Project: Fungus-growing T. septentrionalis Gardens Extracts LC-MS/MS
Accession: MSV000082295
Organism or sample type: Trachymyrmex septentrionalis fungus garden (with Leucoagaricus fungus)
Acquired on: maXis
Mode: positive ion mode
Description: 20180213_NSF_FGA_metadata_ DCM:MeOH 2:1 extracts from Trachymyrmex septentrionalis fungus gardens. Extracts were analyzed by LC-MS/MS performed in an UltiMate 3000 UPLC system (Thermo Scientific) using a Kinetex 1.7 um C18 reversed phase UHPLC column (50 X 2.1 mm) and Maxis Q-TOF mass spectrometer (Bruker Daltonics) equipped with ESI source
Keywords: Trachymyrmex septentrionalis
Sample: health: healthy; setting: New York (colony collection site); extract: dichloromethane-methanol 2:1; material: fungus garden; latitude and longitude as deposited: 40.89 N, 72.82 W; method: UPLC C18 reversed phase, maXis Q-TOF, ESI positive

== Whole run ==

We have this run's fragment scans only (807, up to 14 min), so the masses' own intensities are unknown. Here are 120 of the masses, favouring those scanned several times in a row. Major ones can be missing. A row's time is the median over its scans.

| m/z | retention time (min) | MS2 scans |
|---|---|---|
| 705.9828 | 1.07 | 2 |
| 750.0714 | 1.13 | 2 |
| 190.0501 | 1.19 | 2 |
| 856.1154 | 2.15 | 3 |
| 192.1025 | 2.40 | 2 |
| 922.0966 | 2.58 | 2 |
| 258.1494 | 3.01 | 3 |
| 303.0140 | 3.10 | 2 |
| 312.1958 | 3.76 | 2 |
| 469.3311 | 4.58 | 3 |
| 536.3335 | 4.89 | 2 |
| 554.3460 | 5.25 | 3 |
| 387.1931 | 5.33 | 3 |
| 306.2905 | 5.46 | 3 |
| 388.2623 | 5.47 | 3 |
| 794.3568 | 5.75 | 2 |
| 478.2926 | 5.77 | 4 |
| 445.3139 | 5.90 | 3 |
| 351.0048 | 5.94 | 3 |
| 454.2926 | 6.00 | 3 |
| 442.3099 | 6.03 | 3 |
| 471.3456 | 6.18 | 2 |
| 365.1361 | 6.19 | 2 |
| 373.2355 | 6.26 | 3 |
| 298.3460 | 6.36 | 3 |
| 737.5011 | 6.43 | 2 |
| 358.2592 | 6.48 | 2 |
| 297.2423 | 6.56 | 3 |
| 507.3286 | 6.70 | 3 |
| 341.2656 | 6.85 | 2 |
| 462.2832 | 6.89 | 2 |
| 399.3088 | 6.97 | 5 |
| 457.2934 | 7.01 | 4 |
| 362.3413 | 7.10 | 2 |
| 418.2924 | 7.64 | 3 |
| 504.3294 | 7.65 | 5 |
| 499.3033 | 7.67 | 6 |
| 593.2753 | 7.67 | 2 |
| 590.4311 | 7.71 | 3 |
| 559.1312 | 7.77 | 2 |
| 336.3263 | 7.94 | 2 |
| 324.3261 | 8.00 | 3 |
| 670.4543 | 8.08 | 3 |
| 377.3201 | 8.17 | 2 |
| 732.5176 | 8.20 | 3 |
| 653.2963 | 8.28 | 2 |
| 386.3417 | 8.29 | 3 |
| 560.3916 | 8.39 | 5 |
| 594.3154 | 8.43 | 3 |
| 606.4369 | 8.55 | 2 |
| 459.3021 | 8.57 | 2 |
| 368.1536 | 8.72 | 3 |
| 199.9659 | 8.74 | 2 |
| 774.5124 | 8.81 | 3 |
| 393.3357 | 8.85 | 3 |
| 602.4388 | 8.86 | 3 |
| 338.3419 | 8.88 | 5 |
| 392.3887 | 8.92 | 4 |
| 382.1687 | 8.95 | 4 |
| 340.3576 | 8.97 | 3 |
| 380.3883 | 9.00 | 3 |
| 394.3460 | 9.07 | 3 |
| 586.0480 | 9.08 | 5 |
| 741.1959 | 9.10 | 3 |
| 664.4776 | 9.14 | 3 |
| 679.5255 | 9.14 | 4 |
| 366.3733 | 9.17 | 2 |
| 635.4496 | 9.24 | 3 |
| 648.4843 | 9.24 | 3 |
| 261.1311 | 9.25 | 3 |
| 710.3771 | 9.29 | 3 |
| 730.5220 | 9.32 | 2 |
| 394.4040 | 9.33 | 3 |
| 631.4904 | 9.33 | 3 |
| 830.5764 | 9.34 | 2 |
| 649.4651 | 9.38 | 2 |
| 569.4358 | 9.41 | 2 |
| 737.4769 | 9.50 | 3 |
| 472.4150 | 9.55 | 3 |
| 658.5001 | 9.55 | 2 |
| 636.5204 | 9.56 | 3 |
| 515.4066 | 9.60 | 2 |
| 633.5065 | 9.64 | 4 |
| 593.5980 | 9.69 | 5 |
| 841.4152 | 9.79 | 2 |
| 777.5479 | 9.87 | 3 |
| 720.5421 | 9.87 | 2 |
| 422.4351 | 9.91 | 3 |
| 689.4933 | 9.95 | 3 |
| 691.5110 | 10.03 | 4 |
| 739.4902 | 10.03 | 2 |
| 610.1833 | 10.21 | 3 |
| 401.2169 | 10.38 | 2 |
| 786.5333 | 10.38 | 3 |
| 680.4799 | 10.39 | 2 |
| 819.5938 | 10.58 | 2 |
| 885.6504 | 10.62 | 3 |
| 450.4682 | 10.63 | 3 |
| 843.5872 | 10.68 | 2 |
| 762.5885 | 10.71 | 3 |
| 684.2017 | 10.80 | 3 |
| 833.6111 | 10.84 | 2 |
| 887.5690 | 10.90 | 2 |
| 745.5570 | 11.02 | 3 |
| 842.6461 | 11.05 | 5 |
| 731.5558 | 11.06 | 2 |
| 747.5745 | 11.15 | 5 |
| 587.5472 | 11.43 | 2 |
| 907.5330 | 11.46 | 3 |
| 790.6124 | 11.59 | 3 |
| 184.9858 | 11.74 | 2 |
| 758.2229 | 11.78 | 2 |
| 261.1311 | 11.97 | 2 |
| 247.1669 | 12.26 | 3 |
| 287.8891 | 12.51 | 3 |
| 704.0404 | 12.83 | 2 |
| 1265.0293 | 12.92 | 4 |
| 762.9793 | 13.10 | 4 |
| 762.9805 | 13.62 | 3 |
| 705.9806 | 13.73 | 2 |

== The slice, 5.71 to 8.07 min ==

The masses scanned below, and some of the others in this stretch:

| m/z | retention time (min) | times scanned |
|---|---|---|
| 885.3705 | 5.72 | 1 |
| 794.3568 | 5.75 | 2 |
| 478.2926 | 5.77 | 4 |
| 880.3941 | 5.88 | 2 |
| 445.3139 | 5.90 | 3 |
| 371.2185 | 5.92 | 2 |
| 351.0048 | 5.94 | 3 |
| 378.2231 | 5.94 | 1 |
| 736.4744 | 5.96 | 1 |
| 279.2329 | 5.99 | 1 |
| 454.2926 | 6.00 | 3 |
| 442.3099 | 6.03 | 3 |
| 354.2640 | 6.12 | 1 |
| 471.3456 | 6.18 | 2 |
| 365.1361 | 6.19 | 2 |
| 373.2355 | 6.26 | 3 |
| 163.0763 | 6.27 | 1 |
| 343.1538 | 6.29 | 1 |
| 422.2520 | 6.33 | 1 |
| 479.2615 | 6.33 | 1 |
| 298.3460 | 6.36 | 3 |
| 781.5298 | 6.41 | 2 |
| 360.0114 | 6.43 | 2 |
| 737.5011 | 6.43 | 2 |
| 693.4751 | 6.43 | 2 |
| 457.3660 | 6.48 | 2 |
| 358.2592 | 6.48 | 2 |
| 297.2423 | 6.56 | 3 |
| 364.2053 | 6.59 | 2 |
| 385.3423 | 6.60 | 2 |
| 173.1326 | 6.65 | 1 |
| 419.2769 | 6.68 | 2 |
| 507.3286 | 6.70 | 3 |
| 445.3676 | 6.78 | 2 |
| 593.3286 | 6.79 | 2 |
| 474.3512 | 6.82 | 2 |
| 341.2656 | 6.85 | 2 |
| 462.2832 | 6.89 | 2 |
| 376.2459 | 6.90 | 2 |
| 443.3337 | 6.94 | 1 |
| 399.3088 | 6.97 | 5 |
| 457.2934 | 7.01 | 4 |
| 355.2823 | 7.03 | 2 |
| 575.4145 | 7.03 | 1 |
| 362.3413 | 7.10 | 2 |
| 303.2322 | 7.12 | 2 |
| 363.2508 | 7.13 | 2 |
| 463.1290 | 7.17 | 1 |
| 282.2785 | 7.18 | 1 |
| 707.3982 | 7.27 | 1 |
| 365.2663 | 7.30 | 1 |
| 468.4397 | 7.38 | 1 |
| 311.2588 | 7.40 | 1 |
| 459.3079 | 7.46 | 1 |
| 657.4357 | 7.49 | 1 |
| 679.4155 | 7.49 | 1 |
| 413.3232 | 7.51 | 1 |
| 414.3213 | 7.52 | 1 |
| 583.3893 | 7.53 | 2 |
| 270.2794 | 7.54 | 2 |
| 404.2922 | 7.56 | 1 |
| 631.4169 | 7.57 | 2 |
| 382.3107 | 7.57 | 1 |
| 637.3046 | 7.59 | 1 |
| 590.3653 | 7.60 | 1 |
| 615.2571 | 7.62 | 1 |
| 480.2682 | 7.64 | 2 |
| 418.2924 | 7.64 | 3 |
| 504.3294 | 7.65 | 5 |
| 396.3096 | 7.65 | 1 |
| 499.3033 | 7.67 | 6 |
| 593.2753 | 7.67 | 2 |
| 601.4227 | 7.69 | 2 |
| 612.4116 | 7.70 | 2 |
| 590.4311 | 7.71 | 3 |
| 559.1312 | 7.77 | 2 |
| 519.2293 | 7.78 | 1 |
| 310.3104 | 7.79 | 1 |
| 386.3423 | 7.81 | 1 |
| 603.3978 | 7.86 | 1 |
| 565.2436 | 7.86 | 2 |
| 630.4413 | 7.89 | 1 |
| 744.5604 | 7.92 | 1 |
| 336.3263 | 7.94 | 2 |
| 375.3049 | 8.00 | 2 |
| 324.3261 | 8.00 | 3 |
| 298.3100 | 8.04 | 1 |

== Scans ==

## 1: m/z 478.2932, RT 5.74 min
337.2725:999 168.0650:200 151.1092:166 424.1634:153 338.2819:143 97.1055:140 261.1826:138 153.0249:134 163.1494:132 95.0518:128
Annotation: Ion formula probably C23H45NO7P+.

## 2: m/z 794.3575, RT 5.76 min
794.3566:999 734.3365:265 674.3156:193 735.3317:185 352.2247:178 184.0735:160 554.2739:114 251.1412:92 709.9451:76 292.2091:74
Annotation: Precursor loses C2H4O2 to 734.3365.

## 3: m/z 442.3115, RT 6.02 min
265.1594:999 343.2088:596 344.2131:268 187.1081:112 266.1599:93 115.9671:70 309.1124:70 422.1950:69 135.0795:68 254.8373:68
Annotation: Ion formula probably C31H40NO+. A better scan would help confirm this. Estimated probability 0.74.
Peak formulas, by exact mass:
m/z 265.1594 C19H21O+
m/z 135.0795 C9H11O+

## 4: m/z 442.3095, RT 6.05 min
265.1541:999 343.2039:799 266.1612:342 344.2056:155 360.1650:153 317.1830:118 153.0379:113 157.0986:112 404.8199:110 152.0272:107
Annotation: Ion formula probably C31H40NO+. A better scan would help confirm this. Much of the strong signal is not assigned to this ion.

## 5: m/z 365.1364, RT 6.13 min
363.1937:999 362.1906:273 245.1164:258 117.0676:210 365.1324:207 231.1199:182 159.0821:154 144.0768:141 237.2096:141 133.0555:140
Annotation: Ion formula probably C20H22NaO5+. This ion alone may not settle the call. Much of the strong signal is not assigned to this ion.

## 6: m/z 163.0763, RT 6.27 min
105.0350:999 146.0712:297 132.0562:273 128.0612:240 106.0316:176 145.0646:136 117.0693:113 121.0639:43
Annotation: Ion formula C10H11O2+; adduct and structure open.

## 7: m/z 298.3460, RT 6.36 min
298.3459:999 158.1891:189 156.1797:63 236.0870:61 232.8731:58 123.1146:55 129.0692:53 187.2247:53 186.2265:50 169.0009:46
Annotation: Ion formula probably C20H44N+.

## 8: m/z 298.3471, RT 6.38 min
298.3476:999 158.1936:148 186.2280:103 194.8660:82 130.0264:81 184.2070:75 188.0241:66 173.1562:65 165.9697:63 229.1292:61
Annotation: Ion formula probably C20H44N+.

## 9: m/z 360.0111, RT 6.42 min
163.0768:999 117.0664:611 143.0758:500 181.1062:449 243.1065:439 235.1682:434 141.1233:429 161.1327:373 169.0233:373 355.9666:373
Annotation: Low-mass fragments fit 169.0233 C6H5N2O4+.

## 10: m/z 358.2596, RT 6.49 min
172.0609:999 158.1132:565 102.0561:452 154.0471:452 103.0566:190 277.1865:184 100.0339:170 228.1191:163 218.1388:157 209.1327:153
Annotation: Ion formula probably C19H36NO5+. A better scan would help confirm this. Much of the strong signal is not assigned to this ion.

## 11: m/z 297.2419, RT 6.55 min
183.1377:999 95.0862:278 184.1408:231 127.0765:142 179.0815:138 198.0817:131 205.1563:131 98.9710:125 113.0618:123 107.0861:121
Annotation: C18H33O3+; most likely C18H32O3 as [M+H]+. No structure assigned. Estimated probability 0.88.
Peak formulas, by exact mass:
m/z 183.1377 C11H19O2+
m/z 127.0765 C7H11O2+
m/z 107.0861 C8H11+
m/z 95.0862 C7H11+

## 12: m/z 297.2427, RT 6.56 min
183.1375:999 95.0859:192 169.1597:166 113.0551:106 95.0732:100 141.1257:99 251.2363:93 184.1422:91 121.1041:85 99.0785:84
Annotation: C18H33O3+; most likely C18H32O3 as [M+H]+. No structure assigned. Estimated probability 0.81.
Peak formulas, by exact mass:
m/z 251.2363 C17H31O+ (loss of CH2O2)
m/z 183.1375 C11H19O2+
m/z 169.1597 C11H21O+
m/z 95.0859 C7H11+

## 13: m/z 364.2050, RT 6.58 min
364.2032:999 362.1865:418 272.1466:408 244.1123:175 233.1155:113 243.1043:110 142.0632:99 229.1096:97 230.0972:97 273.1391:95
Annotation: No annotation.

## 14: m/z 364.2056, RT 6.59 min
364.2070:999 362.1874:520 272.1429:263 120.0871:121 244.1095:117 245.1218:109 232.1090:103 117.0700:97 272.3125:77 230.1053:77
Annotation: Ion formula probably C27H26N+.

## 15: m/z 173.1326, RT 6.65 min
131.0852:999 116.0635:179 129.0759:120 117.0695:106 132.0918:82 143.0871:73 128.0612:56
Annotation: Ion formula C13H17+; adduct and structure open. Estimated probability 1.00.
Peak formulas, by exact mass:
m/z 131.0852 C10H11+ (loss of C3H6)
m/z 117.0695 C9H9+ (loss of C4H8)
Chance of each structure for C13H18O [M+H-H2O]+:
4-(4-propan-2-ylphenyl)but-3-en-2-ol, CC(O)C=Cc1ccc(C(C)C)cc1 (6%)
2-(5,6,7,8-tetrahydronaphthalen-2-yl)propan-2-ol, CC(C)(O)c1ccc2c(c1)CCCC2 (5%)
something else (89%)

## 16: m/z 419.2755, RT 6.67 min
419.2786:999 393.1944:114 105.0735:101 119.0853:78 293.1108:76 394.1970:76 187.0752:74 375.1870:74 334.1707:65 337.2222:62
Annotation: Low-mass fragments fit 119.0853 C9H11+.

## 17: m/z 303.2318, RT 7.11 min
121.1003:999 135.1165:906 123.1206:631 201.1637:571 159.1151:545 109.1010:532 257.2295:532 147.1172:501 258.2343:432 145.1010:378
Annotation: Ion formula C20H31O2+; adduct and structure open. Estimated probability 1.00.
Peak formulas, by exact mass:
m/z 258.2343 C19H30+•
m/z 201.1637 C15H21+
m/z 147.1172 C11H15+
m/z 145.1010 C11H13+
m/z 135.1165 C10H15+
m/z 121.1003 C9H13+
m/z 109.1010 C8H13+

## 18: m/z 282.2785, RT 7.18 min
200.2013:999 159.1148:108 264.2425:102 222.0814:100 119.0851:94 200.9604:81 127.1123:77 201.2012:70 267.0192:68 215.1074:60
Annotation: C18H36NO+; most likely C18H35NO as [M+H]+. No structure assigned. Estimated probability 0.92.
Peak formulas, by exact mass:
m/z 200.2013 C12H26NO+ (loss of C6H10)
m/z 127.1123 C8H15O+
m/z 119.0851 C9H11+

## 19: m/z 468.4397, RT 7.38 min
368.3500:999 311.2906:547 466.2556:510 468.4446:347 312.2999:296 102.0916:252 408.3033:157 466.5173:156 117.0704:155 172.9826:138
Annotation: Ion formula probably C29H58NO3+.

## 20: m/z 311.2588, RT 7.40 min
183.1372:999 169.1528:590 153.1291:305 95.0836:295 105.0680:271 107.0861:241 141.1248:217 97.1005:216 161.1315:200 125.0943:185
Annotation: C19H35O3+; most likely C19H34O3 as [M+H]+. No structure assigned. Much of the strong signal is not assigned to this ion.

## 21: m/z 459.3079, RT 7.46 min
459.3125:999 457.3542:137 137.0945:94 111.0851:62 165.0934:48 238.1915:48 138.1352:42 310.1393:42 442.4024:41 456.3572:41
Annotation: Ion formula probably C28H43O5+. A better scan would help confirm this.

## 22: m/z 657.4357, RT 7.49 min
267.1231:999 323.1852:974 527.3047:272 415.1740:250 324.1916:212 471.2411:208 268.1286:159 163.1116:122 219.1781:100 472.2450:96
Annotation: Tentatively CC(C)(C)c1cc(CCC(=O)OCC(CO)(CO)COC(=O)CCc2cc(C(C)(C)C)c(O)c(C(C)(C)C)c2)cc(C(C)(C)C)c1O (C39H60O8, [M+H]+). Estimated probability 0.64. Likely class: Benzene and substituted derivatives.
Peak formulas, by exact mass:
m/z 527.3047 C31H43O7+
m/z 471.2411 C27H35O7+
m/z 415.1740 C23H27O7+
m/z 324.1916 C18H28O5+•
m/z 323.1852 C18H27O5+
m/z 267.1231 C14H19O5+
m/z 163.1116 C11H15O+
Chance of each structure for C39H60O8 [M+H]+:
CC(C)(C)c1cc(CCC(=O)OCC(CO)(CO)COC(=O)CCc2cc(C(C)(C)C)c(O)c(C(C)(C)C)c2)cc(C(C)(C)C)c1O (64%)
CC(C)(C)c1cc(CCC(=O)OCC(C)(COC(=O)CCc2cc(C(C)(C)C)c(O)c(C(C)(C)C)c2)C(O)O)cc(C(C)(C)C)c1O (7%)
something else (29%)

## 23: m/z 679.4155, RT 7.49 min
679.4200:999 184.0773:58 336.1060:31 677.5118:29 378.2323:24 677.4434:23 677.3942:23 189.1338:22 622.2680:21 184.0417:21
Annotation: Appears at about the same time as scan 22, and the two masses fit one molecule, C39H60O8, as [M+H]+ there and [M+Na]+ here. That would make the ion C39H60NaO8+.

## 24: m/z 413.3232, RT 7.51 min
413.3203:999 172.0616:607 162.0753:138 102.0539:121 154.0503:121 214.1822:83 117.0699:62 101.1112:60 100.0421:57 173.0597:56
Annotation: Low-mass fragments fit 117.0699 C9H9+, 102.0539 C4H8NO2+.

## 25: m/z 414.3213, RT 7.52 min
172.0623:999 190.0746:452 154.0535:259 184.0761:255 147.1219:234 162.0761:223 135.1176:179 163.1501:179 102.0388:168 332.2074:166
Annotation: Ion formula probably C23H44NO5+. Much of the strong signal is not assigned to this ion.

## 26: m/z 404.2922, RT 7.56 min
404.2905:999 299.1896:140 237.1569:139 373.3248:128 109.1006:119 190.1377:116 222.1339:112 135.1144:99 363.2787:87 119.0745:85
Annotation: Ion formula C26H39NNaO+; adduct and structure open. This ion alone may not settle the call.

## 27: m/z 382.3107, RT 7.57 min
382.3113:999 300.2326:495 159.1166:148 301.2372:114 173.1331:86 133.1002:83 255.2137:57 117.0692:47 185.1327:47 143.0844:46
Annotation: C26H40NO+; most likely C26H39NO as [M+H]+. No structure assigned. Estimated probability 0.97. Likely class: Prenol lipids.
Peak formulas, by exact mass:
m/z 382.3113 precursor
m/z 300.2326 C20H30NO+ (loss of C6H10)
m/z 185.1327 C14H17+
m/z 173.1331 C13H17+
m/z 159.1166 C12H15+
m/z 133.1002 C10H13+
m/z 117.0692 C9H9+
Chance of each structure for C26H39NO [M+H]+:
CC(C)c1ccc2c(c1)CCC1C(C)(C(=O)NC3CCCCC3)CCCC21C (48%)
C=C1CC23CCC4C(C)(C(=O)NC5CCCCC5)CCCC4(C)C2=CCC1C3 (12%)
something else (40%)

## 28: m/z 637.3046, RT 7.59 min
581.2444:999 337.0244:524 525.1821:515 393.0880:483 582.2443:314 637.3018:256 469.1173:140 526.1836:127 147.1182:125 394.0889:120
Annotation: Ion formula probably C33H51O8P2+. Estimated probability 0.58.
Peak formulas, by exact mass:
m/z 637.3018 precursor
m/z 581.2444 C29H43O8P2+ (loss of C4H8)
m/z 525.1821 C25H35O8P2+
m/z 469.1173 C21H27O8P2+
m/z 393.0880 C15H23O8P2+
m/z 147.1182 C11H15+
Chance of each structure for C33H50O8P2 [M+H]+:
CC(C)(C)c1ccc(OP2(=O)OCC3(CO2)COP(=O)(Oc2ccc(C(C)(C)C)cc2C(C)(C)C)OC3)c(C(C)(C)C)c1 (47%)
something else (53%)

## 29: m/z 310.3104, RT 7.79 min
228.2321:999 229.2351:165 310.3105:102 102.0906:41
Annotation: C20H40NO+; most likely C20H39NO as [M+H]+. No structure assigned. Estimated probability 0.92.
Peak formulas, by exact mass:
m/z 310.3105 precursor
m/z 228.2321 C14H30NO+ (loss of C6H10)
m/z 102.0906 C5H12NO+
Chance of each structure for C20H39NO [M+H]+:
N-cyclohexyltetradecanamide, CCCCCCCCCCCCCC(=O)NC1CCCCC1 (46%)
something else (54%)

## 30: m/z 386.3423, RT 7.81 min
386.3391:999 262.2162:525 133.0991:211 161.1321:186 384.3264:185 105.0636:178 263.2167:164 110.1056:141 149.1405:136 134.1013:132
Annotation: Low-mass fragments fit 149.1405 C5H17N4O+.

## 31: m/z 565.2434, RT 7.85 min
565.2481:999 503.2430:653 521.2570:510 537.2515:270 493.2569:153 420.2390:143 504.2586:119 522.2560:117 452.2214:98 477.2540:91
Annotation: Precursor loses CO to 537.2515, CO2 to 521.2570.

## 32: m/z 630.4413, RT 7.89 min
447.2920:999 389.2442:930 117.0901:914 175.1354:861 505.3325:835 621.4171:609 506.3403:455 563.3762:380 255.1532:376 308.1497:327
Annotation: No annotation.

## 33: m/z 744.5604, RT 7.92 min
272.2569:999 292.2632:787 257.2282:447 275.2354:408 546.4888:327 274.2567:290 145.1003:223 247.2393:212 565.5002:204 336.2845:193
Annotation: Likely the lipid HexCer 35:2;O4 (C41H77NO10, [M+H]+). Estimated probability 0.86.
Peak formulas, by exact mass:
m/z 565.5002 C39H65O2+
m/z 546.4888 C35H64NO3+
m/z 292.2632 C19H34NO+
m/z 275.2354 C19H31O+
m/z 272.2569 C16H34NO2+
m/z 257.2282 C19H29+
m/z 145.1003 C11H13+

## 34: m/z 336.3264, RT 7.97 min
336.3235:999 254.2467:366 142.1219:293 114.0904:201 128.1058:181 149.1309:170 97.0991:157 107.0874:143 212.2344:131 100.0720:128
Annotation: Ion formula probably C22H42NO+.

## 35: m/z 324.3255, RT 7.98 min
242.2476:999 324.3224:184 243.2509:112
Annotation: C21H42NO+; most likely C21H41NO as [M+H]+. No structure assigned. Estimated probability 0.99.
Peak formulas, by exact mass:
m/z 242.2476 C15H32NO+ (loss of C6H10)
Chance of each structure for C21H41NO [M+H]+:
CCCCCCCCCCCCCCC(=O)NC1CCCCC1 (in silico) (23%)
something else (77%)

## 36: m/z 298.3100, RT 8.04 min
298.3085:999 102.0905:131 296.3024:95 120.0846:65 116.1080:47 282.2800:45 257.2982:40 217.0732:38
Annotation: Ion formula C19H40NO+; adduct and structure open.

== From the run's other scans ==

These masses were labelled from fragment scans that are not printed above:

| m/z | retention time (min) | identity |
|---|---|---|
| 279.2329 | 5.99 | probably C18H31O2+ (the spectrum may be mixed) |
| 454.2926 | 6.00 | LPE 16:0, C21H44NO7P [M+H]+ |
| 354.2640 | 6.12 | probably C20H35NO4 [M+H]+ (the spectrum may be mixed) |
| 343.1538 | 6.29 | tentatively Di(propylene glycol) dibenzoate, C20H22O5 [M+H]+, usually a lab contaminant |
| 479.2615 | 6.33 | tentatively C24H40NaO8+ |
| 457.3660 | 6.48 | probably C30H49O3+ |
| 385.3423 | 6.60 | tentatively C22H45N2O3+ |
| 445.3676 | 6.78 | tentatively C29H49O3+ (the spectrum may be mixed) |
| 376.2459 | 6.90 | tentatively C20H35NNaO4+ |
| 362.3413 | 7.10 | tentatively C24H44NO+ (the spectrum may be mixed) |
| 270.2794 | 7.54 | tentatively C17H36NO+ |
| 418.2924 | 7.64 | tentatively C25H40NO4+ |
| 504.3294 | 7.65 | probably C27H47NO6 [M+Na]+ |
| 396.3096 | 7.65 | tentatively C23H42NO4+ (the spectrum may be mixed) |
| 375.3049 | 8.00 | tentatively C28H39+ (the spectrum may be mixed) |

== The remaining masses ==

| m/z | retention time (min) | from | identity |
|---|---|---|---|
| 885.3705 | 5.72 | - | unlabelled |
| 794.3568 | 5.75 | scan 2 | unlabelled |
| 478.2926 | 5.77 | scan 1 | tentatively C23H45NO7P+ |
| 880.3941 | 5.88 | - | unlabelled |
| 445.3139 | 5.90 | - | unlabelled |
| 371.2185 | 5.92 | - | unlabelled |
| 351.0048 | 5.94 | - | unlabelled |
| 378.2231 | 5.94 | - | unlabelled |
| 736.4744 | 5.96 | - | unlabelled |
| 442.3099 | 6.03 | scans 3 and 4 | tentatively C31H40NO+ |
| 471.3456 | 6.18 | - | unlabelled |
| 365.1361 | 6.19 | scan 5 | tentatively C20H22NaO5+ (the spectrum may be mixed) |
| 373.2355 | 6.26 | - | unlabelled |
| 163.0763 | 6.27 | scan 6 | probably C10H11O2+ |
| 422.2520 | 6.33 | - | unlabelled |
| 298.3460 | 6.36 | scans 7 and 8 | tentatively C20H44N+ |
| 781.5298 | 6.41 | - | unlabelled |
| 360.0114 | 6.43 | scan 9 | unlabelled |
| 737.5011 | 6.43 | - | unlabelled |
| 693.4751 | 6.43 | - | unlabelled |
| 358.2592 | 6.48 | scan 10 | tentatively C19H36NO5+ (the spectrum may be mixed) |
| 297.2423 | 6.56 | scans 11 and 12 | probably C18H32O3 [M+H]+ |
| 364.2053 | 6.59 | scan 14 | tentatively C27H26N+ |
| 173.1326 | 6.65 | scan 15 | C13H17+ |
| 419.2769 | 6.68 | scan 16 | unlabelled |
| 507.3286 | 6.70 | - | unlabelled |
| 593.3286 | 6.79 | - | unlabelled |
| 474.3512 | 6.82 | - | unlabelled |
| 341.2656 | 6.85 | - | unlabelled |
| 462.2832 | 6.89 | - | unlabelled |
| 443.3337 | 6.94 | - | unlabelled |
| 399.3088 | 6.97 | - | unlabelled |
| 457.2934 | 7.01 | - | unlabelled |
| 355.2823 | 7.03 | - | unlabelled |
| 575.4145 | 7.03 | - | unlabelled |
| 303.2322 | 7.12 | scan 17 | C20H31O2+ |
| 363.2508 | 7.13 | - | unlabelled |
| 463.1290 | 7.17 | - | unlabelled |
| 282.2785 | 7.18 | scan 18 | probably C18H35NO [M+H]+ |
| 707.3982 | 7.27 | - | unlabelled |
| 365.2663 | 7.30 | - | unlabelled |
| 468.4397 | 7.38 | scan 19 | tentatively C29H58NO3+ |
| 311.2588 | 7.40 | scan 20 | probably C19H34O3 [M+H]+ (the spectrum may be mixed) |
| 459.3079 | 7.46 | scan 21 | tentatively C28H43O5+ |
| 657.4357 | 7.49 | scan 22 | tentatively CC(C)(C)c1cc(CCC(=O)OCC(CO)(CO)COC(=O)CCc2cc(C(C)(C)C)c(O)c(C(C)(C)C)c2)cc(C(C)(C)C)c1O, C39H60O8 [M+H]+, usually a lab contaminant |
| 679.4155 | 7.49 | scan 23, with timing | probably [M+Na]+ of the molecule that gives 657.4357 (C39H60O8), usually a lab contaminant |
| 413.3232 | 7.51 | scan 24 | unlabelled |
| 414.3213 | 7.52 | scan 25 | tentatively C23H44NO5+ (the spectrum may be mixed) |
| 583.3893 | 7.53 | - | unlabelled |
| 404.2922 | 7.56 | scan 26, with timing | probably [M+Na]+ of the molecule that gives 382.3107 (C26H39NO) |
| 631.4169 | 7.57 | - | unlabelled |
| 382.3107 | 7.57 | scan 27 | probably C26H39NO [M+H]+ |
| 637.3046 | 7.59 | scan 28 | tentatively C33H51O8P2+ |
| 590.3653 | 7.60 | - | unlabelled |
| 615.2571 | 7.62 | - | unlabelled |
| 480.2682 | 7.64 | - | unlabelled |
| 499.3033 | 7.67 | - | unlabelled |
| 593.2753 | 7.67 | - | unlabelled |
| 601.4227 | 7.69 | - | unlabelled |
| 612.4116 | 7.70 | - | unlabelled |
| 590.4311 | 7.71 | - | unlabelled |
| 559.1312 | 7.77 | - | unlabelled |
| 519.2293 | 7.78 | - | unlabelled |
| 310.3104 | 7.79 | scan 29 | probably C20H39NO [M+H]+ |
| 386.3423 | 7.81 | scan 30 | unlabelled |
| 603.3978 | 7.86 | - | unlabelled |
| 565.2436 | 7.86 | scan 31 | unlabelled |
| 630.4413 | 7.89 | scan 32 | unlabelled |
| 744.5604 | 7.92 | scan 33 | likely HexCer 35:2;O4, C41H77NO10 [M+H]+ |
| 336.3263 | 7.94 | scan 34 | tentatively C22H42NO+ |
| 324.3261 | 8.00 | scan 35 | probably C21H41NO [M+H]+ |
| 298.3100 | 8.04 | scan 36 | probably C19H40NO+ |

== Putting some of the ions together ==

- At 7.49 min, 2 masses probably come from one molecule, tentatively CC(C)(C)c1cc(CCC(=O)OCC(CO)(CO)COC(=O)CCc2cc(C(C)(C)C)c(O)c(C(C)(C)C)c2)cc(C(C)(C)C)c1O (C39H60O8), usually a lab contaminant: 657.4357 [M+H]+ and 679.4155 [M+Na]+.
- At 7.57 min, 2 masses probably come from one molecule, C26H39NO: 382.3107 [M+H]+ and 404.2922 [M+Na]+.